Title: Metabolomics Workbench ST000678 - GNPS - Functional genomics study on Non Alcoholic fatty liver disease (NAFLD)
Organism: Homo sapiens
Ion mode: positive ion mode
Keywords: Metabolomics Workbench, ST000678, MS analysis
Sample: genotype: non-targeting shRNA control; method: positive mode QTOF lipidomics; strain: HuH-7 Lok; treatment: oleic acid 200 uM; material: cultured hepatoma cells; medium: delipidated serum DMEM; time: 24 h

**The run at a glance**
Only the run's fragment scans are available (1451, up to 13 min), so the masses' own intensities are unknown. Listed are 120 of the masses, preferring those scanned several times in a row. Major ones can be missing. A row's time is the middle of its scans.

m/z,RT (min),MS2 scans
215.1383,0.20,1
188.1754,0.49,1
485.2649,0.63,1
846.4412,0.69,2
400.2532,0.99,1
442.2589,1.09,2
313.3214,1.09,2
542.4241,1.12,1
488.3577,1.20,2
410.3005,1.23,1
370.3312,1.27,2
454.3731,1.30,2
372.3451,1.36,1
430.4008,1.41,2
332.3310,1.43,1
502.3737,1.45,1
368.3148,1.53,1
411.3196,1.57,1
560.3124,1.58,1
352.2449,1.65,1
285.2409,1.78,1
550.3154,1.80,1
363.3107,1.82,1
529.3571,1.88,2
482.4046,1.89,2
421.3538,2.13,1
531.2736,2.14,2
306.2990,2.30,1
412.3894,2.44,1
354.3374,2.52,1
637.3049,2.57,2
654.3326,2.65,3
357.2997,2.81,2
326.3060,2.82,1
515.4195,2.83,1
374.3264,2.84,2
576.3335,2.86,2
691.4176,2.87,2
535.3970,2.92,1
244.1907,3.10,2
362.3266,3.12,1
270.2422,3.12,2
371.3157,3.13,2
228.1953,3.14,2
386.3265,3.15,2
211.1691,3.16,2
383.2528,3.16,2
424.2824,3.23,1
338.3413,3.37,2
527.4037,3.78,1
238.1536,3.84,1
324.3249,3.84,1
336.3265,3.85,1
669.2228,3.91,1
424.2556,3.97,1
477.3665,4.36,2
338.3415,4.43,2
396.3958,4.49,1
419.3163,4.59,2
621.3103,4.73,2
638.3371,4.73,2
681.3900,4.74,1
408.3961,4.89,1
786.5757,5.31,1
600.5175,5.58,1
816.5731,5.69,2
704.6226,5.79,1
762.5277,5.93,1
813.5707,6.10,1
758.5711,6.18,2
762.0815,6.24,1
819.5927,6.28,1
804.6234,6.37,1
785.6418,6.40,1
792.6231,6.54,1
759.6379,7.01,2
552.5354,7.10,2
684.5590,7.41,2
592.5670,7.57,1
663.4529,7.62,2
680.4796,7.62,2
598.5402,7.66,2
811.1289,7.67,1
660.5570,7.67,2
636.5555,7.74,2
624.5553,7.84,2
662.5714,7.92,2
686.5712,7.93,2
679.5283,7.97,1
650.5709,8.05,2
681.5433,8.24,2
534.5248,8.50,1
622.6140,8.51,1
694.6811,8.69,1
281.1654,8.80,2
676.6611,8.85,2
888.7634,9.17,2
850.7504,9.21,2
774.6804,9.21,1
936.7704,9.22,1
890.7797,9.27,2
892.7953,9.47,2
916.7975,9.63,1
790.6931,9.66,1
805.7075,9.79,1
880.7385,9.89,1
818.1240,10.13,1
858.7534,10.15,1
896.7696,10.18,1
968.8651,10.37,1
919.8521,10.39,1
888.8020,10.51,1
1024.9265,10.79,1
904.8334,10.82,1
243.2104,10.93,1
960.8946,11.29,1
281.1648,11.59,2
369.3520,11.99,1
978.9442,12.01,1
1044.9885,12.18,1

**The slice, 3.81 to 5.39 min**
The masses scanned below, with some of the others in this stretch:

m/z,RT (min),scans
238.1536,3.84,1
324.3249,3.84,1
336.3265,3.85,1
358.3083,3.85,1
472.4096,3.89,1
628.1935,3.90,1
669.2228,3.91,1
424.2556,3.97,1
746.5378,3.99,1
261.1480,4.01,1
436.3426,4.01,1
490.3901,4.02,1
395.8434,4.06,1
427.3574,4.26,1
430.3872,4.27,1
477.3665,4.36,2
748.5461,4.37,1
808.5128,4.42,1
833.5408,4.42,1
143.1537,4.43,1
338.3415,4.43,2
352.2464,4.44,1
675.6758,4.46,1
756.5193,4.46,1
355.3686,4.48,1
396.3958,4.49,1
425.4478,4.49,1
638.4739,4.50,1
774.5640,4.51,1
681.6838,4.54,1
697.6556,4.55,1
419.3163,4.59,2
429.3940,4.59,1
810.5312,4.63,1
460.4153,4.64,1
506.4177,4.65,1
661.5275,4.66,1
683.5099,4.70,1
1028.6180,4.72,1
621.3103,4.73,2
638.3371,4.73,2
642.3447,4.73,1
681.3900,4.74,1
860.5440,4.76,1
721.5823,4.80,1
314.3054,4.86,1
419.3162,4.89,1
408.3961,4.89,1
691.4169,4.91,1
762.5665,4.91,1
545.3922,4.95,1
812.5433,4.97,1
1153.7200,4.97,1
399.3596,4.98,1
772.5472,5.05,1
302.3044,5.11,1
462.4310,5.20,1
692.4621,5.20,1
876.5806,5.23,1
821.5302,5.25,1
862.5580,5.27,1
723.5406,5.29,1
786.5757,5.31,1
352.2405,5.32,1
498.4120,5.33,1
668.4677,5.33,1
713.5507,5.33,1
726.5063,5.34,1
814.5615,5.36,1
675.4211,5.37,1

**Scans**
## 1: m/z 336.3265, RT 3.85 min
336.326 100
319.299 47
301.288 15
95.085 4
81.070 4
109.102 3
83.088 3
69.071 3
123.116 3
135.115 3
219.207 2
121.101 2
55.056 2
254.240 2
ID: The ion is C22H42NO+. Estimated probability 0.99.
Fragment ions:
  336.326 C22H42NO+ (precursor)
  319.299 C22H39O+ loss of NH3
  301.288 C22H37+ loss of H2O + NH3
  123.116 C9H15+
  121.101 C9H13+
  109.102 C8H13+
  95.085 C7H11+
  81.070 C6H9+

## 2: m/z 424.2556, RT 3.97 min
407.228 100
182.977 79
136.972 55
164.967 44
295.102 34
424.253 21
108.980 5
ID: C20H42NO4S2+; most likely C20H38O4S2 as [M+NH4]+. No structure assigned. Estimated probability 0.95.
Fragment ions:
  424.253 C20H42NO4S2+ (precursor)
  407.228 C20H39O4S2+ loss of NH3
  295.102 C12H23O4S2+ loss of C8H19N
  182.977 C4H7O4S2+
  164.967 C4H5O3S2+
  136.972 C3H5O2S2+
Candidates for C20H38O4S2 [M+NH4]+, with the chance of each:
  CCCCC(CC)COC(=O)CSSCC(=O)OCC(CC)CCCC (0.29)
  CC(C)CCCCCOC(=O)CSSCC(=O)OCCCCCC(C)C (0.14)
  octyl 2-[(2-octoxy-2-oxoethyl)disulfanyl]acetate, CCCCCCCCOC(=O)CSSCC(=O)OCCCCCCCC (0.07)
  CCCCC(C)CCOC(=O)CSSCC(=O)OCCC(C)CCCC (0.04)
  CC(C)CCC(C)COC(=O)CSSCC(=O)OCC(C)CCC(C)C (0.03)
  none of these (0.43)

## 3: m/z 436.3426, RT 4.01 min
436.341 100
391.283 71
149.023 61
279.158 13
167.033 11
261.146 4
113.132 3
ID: C26H46NO4+; most likely C26H42O4 as [M+NH4]+. No structure assigned. Estimated probability 0.94. Class: Benzene and substituted derivatives.
Fragment ions:
  436.341 C26H46NO4+ (precursor)
  391.283 C24H39O4+ loss of C2H7N
  279.158 C16H23O4+ loss of C10H23N
  167.033 C8H7O4+
  149.023 C8H5O3+
  113.132 C8H17+

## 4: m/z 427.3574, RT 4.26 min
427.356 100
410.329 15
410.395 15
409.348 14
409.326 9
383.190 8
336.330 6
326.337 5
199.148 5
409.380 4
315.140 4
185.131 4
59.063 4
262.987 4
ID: Ion formula probably C29H47O2+.

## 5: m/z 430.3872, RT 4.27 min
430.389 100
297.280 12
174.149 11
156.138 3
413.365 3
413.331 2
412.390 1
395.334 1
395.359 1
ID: C25H52NO4+; most likely C25H51NO4 as [M+H]+. No structure assigned. Estimated probability 0.95. Class: Fatty Acyls.
Fragment ions:
  430.389 C25H52NO4+ (precursor)
  413.365 C25H49O4+ loss of NH3
  297.280 C19H37O2+ loss of C6H15NO2
  174.149 C9H20NO2+
  156.138 C9H18NO+
Candidates for C25H51NO4 [M+H]+, with the chance of each:
  CCCCCCCCCCCCCCCC(=O)OC(C)CN(CC(C)O)CC(C)O (in silico) (0.17)
  none of these (0.83)

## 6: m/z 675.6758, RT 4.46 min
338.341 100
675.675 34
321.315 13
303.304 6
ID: The ion is C44H87N2O2+. Estimated probability 0.98. Class: Fatty Acyls.
Fragment ions:
  675.675 C44H87N2O2+ (precursor)
  338.341 C22H44NO+
  321.315 C22H41O+
  303.304 C22H39+

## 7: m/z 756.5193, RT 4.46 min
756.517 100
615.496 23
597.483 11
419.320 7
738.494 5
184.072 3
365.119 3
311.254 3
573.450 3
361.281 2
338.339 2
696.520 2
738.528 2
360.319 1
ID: Ion formula probably C41H75NO9P+. Estimated probability 0.77.
Fragment ions:
  756.517 C41H75NO9P+ (precursor)
  615.496 C39H67O5+ loss of C2H8NO4P
  573.450 C36H61O5+ loss of C5H14NO4P
  184.072 C5H15NO4P+

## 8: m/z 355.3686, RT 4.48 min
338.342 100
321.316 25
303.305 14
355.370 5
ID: Ion formula probably C22H47N2O+. Estimated probability 0.81.
Fragment ions:
  355.370 C22H47N2O+ (precursor)
  338.342 C22H44NO+ loss of NH3

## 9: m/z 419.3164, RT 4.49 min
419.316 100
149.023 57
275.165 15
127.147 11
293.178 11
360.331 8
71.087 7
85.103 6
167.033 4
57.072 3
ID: Likely Diisononyl phthalate, CC(C)CCCCCCOC(=O)c1ccccc1C(=O)OCCCCCCC(C)C or a close isomer (C26H42O4, [M+H]+). Estimated probability 0.76. Class: Benzene and substituted derivatives.
Fragment ions:
  419.316 C26H43O4+ (precursor)
  275.165 C17H23O3+ loss of C9H20O
  167.033 C8H7O4+
  149.023 C8H5O3+
  127.147 C9H19+

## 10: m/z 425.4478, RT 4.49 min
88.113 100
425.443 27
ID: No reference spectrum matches. Formula candidates: C27H57N2O+ 0.34. Fragments with one fitting formula: 88.113 C5H14N+.

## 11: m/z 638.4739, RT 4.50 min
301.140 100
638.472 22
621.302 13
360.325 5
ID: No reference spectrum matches. Formula candidates: C33H69NO8P+ 0.18.

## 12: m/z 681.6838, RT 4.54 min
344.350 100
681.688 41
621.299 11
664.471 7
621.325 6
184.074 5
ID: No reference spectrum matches. Formula candidates: C43H89N2O3+ 0.18.

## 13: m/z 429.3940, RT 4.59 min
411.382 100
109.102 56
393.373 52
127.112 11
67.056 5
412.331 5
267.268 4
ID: C26H53O4+; most likely C26H52O4 as [M+H]+. No structure assigned. Estimated probability 1.00. Class: Fatty Acyls.
Fragment ions:
  411.382 C26H51O3+ loss of H2O
  393.373 C26H49O2+ loss of 2 H2O
  267.268 C18H35O+ loss of C8H18O3
  127.112 C8H15O+
  109.102 C8H13+

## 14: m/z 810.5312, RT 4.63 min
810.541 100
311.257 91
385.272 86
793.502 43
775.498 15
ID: C44H77NO10P+; most likely C44H73O10P as [M+NH4]+. No structure assigned. Estimated probability 0.98. Class: Glycerophospholipids.
Fragment ions:
  793.502 C44H74O10P+ loss of NH3
  311.257 C19H35O3+

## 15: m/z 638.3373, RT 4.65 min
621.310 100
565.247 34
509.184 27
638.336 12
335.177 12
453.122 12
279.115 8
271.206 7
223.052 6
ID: Ion formula probably C33H54NO7P2+. Estimated probability 0.59.
Fragment ions:
  638.336 C33H54NO7P2+ (precursor)
  621.310 C33H51O7P2+ loss of NH3
  565.247 C29H43O7P2+ loss of C4H11N
  509.184 C25H35O7P2+ loss of C8H19N
  453.122 C21H27O7P2+ loss of C12H27N
  271.206 C19H27O+
  223.052 C11H12O3P+
Candidates for C33H50O7P2 [M+NH4]+, with the chance of each:
  CC(C)(C)c1ccc(OP2OCC3(CO2)COP(=O)(Oc2ccc(C(C)(C)C)cc2C(C)(C)C)OC3)c(C(C)(C)C)c1 (0.39)
  none of these (0.61)

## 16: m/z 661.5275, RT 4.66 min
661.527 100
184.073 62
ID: C36H74N2O6P+; most likely C36H73N2O6P as [M+H]+. No structure assigned. Estimated probability 0.99. Class: Sphingolipids.
Fragment ions:
  661.527 C36H74N2O6P+ (precursor)
  184.073 C5H15NO4P+

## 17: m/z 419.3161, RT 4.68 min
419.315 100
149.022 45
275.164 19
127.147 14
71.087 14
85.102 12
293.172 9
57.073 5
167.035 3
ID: Likely Diisononyl phthalate, CC(C)CCCCCCOC(=O)c1ccccc1C(=O)OCCCCCCC(C)C or a close isomer (C26H42O4, [M+H]+). Estimated probability 0.76. Class: Benzene and substituted derivatives.
Fragment ions:
  419.315 C26H43O4+ (precursor)
  275.164 C17H23O3+ loss of C9H20O
  149.022 C8H5O3+
  127.147 C9H19+
  85.102 C6H13+

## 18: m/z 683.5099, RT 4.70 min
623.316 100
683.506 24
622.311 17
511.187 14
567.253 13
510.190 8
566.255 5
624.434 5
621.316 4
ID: Appears at about the same time as scan 16, and the two masses fit one molecule, C36H73N2O6P, as [M+H]+ there and [M+Na]+ here. The ion is then C36H73N2NaO6P+.

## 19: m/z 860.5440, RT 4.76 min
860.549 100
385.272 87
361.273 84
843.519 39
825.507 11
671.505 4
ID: Ion formula probably C48H79NO10P+.
Fragment ions:
  860.549 C48H79NO10P+ (precursor)
  843.519 C48H76O10P+ loss of NH3
  825.507 C48H74O9P+ loss of H2O + NH3
  361.273 C23H37O3+

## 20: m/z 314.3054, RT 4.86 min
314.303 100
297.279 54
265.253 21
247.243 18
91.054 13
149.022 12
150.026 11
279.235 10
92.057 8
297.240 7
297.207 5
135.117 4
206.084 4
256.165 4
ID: The ion is C19H40NO2+. Estimated probability 1.00.
Fragment ions:
  314.303 C19H40NO2+ (precursor)
  297.279 C19H37O2+ loss of NH3
  265.253 C18H33O+
  247.243 C18H31+
  135.117 C10H15+
  91.054 C7H7+

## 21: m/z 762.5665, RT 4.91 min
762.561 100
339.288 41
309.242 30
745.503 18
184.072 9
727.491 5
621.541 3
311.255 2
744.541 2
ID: Ion formula probably C41H81NO9P+. Estimated probability 0.66.
Fragment ions:
  762.561 C41H81NO9P+ (precursor)
  621.541 C39H73O5+ loss of C2H8NO4P
  339.288 C21H39O3+
  309.242 C19H33O3+
  184.072 C5H15NO4P+

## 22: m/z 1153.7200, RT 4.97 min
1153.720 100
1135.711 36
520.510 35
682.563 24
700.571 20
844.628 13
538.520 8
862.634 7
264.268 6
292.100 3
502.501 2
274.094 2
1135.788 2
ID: C57H105N2O21+; most likely C57H104N2O21 as [M+H]+. No structure assigned. Estimated probability 0.94. Class: Sphingolipids.
Fragment ions:
  1153.720 C57H105N2O21+ (precursor)
  1135.711 C57H103N2O20+ loss of H2O
  862.634 C50H88NO10+
  700.571 C40H78NO8+
  682.563 C40H76NO7+
  502.501 C34H64NO+
  264.268 C18H34N+
Candidates for C57H104N2O21 [M+H]+, with the chance of each:
  GM3 d18:1/16:0, CCCCCCCCCCCCCC=CC(O)C(COC1OC(CO)C(OC2OC(CO)C(O)C(OC3(C(=O)O)CC(O)C(NC(C)=O)C(C(O)C(O)CO)O3)C2O)C(O)C1O)NC(=O)CCCCCCCCCCCCCCC (0.51)
  GM3 d20:1/14:0, CCCCCCCCCCCCCCCC=CC(O)C(COC1OC(CO)C(OC2OC(CO)C(O)C(OC3(C(=O)O)CC(O)C(NC(C)=O)C(C(O)C(O)CO)O3)C2O)C(O)C1O)NC(=O)CCCCCCCCCCCCC (0.05)
  CCCCCCCCCCCCCC=CC(O)C(COC1OC(CO)C(O)C(OC2OC(CO)C(O)C(OC3(C(=O)O)CC(O)C(NC(C)=O)C(C(O)C(O)CO)O3)C2O)C1O)NC(=O)CCCCCCCCCCCCCCC (0.03)
  none of these (0.41)

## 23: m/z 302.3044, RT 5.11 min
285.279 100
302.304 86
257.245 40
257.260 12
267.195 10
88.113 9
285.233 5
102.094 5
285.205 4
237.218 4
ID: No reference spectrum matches. Formula: undetermined. Neutral losses: NH3 to 285.279, C2H7N to 257.245.

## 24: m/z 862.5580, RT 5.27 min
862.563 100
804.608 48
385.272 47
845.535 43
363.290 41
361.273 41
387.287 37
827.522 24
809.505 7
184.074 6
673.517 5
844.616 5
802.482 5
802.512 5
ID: Ion formula probably C48H81NO10P+. Estimated probability 0.90. Class: Glycerophospholipids.
Fragment ions:
  862.563 C48H81NO10P+ (precursor)
  845.535 C48H78O10P+ loss of NH3
  827.522 C48H76O9P+ loss of H2O + NH3
  387.287 C25H39O3+
  363.290 C23H39O3+
  361.273 C23H37O3+
  184.074 C5H15NO4P+

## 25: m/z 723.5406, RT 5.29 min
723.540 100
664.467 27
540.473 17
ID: C39H77N2NaO6P+; most likely C39H77N2O6P as [M+Na]+. No structure assigned. Estimated probability 0.97. Class: Sphingolipids.
Fragment ions:
  723.540 C39H77N2NaO6P+ (precursor)
  664.467 C36H68NNaO6P+ loss of C3H9N
  540.473 C34H63NNaO2+ loss of C5H14NO4P

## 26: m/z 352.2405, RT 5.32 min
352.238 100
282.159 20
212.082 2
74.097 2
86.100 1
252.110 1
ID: Best structure, with high confidence: CCC(C)(C)c1cc(-n2nc3ccccc3n2)c(O)c(C(C)(C)CC)c1 (C22H29N3O, [M+H]+). Estimated probability 0.91. Class: Azoles.
Fragment ions:
  352.238 C22H30N3O+ (precursor)
  282.159 C17H20N3O+ loss of C5H10
  212.082 C12H10N3O+ loss of C10H20
  74.097 C4H12N+
Candidates for C22H29N3O [M+H]+, with the chance of each:
  CCC(C)(C)c1cc(-n2nc3ccccc3n2)c(O)c(C(C)(C)CC)c1 (0.91)
  none of these (0.09)

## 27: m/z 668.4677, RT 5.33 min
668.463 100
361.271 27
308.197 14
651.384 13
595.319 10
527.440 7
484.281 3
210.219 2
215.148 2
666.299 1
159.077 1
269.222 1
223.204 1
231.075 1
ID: The ion is C37H67NO7P+. Estimated probability 0.97. Class: Glycerophospholipids.
Fragment ions:
  668.463 C37H67NO7P+ (precursor)
  484.281 C25H43NO6P+ loss of C12H24O
  361.271 C23H37O3+
  308.197 C14H31NO4P+
  223.204 C15H27O+

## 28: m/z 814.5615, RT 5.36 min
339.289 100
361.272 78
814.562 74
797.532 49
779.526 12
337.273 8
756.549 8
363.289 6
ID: C44H81NO10P+; most likely C44H77O10P as [M+NH4]+. No structure assigned. Estimated probability 0.99. Class: Glycerophospholipids.
Fragment ions:
  814.562 C44H81NO10P+ (precursor)
  797.532 C44H78O10P+ loss of NH3
  779.526 C44H76O9P+ loss of H2O + NH3
  756.549 C42H79NO8P+ loss of C2H2O2
  363.289 C23H39O3+
  361.272 C23H37O3+
  339.289 C21H39O3+
  337.273 C21H37O3+

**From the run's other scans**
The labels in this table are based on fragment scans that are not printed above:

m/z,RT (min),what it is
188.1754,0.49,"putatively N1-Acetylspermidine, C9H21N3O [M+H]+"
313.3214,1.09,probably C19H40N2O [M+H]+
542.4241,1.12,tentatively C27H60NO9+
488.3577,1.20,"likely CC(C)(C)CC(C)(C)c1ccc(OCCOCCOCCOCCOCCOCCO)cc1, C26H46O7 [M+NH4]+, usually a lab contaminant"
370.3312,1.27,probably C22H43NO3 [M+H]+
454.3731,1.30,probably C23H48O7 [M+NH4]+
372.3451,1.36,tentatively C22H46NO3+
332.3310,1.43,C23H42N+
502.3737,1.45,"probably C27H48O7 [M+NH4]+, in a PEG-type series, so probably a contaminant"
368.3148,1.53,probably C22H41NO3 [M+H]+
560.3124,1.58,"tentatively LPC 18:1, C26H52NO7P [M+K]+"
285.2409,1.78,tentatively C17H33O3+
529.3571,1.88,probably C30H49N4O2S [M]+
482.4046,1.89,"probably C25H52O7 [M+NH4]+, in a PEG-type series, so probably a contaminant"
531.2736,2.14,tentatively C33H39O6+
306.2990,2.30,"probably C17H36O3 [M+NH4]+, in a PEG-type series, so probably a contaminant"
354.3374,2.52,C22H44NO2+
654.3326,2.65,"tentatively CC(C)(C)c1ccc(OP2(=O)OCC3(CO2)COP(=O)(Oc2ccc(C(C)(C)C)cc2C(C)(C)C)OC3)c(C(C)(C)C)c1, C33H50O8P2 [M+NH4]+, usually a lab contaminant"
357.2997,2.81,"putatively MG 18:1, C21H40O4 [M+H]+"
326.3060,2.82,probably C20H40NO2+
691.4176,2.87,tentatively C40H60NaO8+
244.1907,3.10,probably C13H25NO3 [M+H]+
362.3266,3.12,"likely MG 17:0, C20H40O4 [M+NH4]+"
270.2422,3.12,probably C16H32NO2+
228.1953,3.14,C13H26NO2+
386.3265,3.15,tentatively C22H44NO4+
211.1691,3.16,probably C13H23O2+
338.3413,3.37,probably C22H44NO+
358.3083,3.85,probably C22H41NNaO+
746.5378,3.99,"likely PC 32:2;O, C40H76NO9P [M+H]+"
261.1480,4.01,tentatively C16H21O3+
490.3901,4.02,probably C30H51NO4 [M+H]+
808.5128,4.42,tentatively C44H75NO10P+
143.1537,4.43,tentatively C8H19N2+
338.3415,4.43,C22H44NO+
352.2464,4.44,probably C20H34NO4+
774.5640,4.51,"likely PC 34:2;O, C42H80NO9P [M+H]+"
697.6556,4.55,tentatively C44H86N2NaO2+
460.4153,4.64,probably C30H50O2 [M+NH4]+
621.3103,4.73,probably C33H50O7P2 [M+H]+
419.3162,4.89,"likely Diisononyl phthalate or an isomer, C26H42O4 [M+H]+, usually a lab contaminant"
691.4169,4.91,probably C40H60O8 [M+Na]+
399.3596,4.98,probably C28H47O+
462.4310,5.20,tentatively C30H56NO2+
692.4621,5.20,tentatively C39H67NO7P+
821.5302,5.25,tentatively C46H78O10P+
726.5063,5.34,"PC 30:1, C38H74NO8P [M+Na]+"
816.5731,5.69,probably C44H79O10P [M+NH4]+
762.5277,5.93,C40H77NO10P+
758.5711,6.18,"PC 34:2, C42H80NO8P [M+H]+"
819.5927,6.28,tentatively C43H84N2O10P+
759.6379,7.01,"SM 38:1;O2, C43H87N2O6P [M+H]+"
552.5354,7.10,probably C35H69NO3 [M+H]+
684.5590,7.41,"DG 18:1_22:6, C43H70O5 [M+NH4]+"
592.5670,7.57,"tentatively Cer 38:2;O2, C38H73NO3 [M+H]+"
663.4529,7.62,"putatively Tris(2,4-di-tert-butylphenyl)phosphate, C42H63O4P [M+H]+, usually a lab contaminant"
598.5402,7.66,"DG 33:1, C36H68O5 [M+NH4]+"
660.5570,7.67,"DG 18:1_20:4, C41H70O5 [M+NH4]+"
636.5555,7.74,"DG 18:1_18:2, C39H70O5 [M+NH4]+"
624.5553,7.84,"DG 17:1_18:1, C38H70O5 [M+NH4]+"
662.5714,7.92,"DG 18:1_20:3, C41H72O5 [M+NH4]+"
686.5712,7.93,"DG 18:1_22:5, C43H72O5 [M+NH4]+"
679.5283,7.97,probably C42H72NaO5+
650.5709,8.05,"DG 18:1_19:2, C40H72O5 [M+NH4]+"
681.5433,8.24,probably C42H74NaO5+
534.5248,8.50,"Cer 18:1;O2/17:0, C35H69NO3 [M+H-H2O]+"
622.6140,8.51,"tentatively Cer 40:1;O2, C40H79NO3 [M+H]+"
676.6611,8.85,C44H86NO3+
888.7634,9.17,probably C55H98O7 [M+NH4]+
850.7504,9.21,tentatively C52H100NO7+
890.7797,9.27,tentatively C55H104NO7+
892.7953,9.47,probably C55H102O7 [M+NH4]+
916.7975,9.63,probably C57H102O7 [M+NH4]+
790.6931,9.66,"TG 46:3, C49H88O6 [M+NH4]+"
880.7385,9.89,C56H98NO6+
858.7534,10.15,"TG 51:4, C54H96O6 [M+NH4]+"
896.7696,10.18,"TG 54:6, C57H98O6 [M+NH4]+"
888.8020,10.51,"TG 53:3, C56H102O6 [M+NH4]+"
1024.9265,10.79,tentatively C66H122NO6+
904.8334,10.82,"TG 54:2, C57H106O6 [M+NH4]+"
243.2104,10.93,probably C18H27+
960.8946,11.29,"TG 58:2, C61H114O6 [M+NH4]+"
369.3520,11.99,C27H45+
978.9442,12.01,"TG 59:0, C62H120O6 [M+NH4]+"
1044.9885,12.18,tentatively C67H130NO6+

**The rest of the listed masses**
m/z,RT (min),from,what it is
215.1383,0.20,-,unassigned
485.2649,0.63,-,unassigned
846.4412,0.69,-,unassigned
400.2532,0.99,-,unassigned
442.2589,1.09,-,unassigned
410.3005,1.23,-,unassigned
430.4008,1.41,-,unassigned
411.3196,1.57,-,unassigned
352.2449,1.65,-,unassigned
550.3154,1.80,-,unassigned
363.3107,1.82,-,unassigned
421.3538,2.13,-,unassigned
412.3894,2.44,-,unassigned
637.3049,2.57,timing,"probably [M+H]+ of the molecule that gives 654.3326 (C33H50O8P2), usually a lab contaminant"
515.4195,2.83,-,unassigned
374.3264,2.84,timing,probably [M+NH4]+ of the molecule that gives 357.2997 (putatively MG 18:1)
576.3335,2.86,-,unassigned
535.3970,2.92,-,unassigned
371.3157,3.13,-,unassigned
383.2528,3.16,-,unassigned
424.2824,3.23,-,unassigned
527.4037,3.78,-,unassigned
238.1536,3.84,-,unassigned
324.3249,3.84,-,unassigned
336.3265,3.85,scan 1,C22H42NO+
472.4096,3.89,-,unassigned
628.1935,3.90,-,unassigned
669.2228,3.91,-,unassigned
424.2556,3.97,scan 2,probably C20H38O4S2 [M+NH4]+
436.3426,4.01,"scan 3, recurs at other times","probably C26H42O4 [M+NH4]+ (perhaps background, or a peak's tail)"
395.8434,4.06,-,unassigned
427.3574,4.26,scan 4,tentatively C29H47O2+
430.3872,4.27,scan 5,probably C25H51NO4 [M+H]+
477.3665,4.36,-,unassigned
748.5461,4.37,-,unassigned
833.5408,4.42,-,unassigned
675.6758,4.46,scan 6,C44H87N2O2+
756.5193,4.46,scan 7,tentatively C41H75NO9P+
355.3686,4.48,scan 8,tentatively C22H47N2O+
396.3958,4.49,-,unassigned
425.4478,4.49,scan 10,unassigned
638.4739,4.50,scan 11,unassigned
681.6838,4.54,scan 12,unassigned
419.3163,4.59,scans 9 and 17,"likely Diisononyl phthalate or an isomer, C26H42O4 [M+H]+, usually a lab contaminant"
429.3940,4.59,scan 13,probably C26H52O4 [M+H]+
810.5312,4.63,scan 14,probably C44H73O10P [M+NH4]+
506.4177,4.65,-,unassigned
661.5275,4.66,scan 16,probably C36H73N2O6P [M+H]+
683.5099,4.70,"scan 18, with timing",probably [M+Na]+ of the molecule that gives 661.5275 (C36H73N2O6P)
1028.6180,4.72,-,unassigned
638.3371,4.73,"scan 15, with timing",probably [M+NH4]+ of the molecule that gives 621.3103 (C33H50O7P2)
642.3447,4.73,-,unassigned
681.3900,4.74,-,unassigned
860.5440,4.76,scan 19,tentatively C48H79NO10P+
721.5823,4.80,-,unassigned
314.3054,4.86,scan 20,C19H40NO2+
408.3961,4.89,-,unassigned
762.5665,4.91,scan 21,tentatively C41H81NO9P+
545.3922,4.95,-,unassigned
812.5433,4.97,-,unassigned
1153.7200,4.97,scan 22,probably C57H104N2O21 [M+H]+
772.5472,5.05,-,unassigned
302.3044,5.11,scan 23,unassigned
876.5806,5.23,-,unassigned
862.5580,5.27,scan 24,tentatively C48H81NO10P+
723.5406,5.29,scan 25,probably C39H77N2O6P [M+Na]+
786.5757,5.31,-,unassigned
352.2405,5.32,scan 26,"CCC(C)(C)c1cc(-n2nc3ccccc3n2)c(O)c(C(C)(C)CC)c1, C22H29N3O [M+H]+, usually a lab contaminant"
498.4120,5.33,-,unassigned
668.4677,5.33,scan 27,C37H67NO7P+
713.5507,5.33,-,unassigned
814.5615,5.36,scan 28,probably C44H77O10P [M+NH4]+
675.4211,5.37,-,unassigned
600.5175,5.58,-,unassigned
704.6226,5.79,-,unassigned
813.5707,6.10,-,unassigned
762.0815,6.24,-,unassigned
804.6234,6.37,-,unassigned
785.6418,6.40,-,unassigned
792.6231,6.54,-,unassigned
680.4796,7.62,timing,"probably [M+NH4]+ of the molecule that gives 663.4529 (putatively Tris(2,4-di-tert-butylphenyl)phosphate), usually a lab contaminant"
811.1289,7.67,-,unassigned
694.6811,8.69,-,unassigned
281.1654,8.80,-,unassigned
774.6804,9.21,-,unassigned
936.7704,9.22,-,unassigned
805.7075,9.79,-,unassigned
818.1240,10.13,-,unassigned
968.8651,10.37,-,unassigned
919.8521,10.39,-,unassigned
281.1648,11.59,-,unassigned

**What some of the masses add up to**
- At 2.65 min, 2 masses probably come from one molecule, tentatively CC(C)(C)c1ccc(OP2(=O)OCC3(CO2)COP(=O)(Oc2ccc(C(C)(C)C)cc2C(C)(C)C)OC3)c(C(C)(C)C)c1 (C33H50O8P2), usually a lab contaminant: 654.3326 [M+NH4]+ and 637.3049 [M+H]+.
- At 2.81 min, 2 masses probably come from one molecule, putatively MG 18:1 (C21H40O4): 357.2997 [M+H]+ and 374.3264 [M+NH4]+.
- At 4.66 min, 2 masses probably come from one molecule, C36H73N2O6P: 661.5275 [M+H]+ and 683.5099 [M+Na]+.
- At 4.73 min, 2 masses probably come from one molecule, C33H50O7P2: 621.3103 [M+H]+ and 638.3371 [M+NH4]+.
- At 7.62 min, 2 masses probably come from one molecule, putatively Tris(2,4-di-tert-butylphenyl)phosphate (C42H63O4P), usually a lab contaminant: 663.4529 [M+H]+ and 680.4796 [M+NH4]+.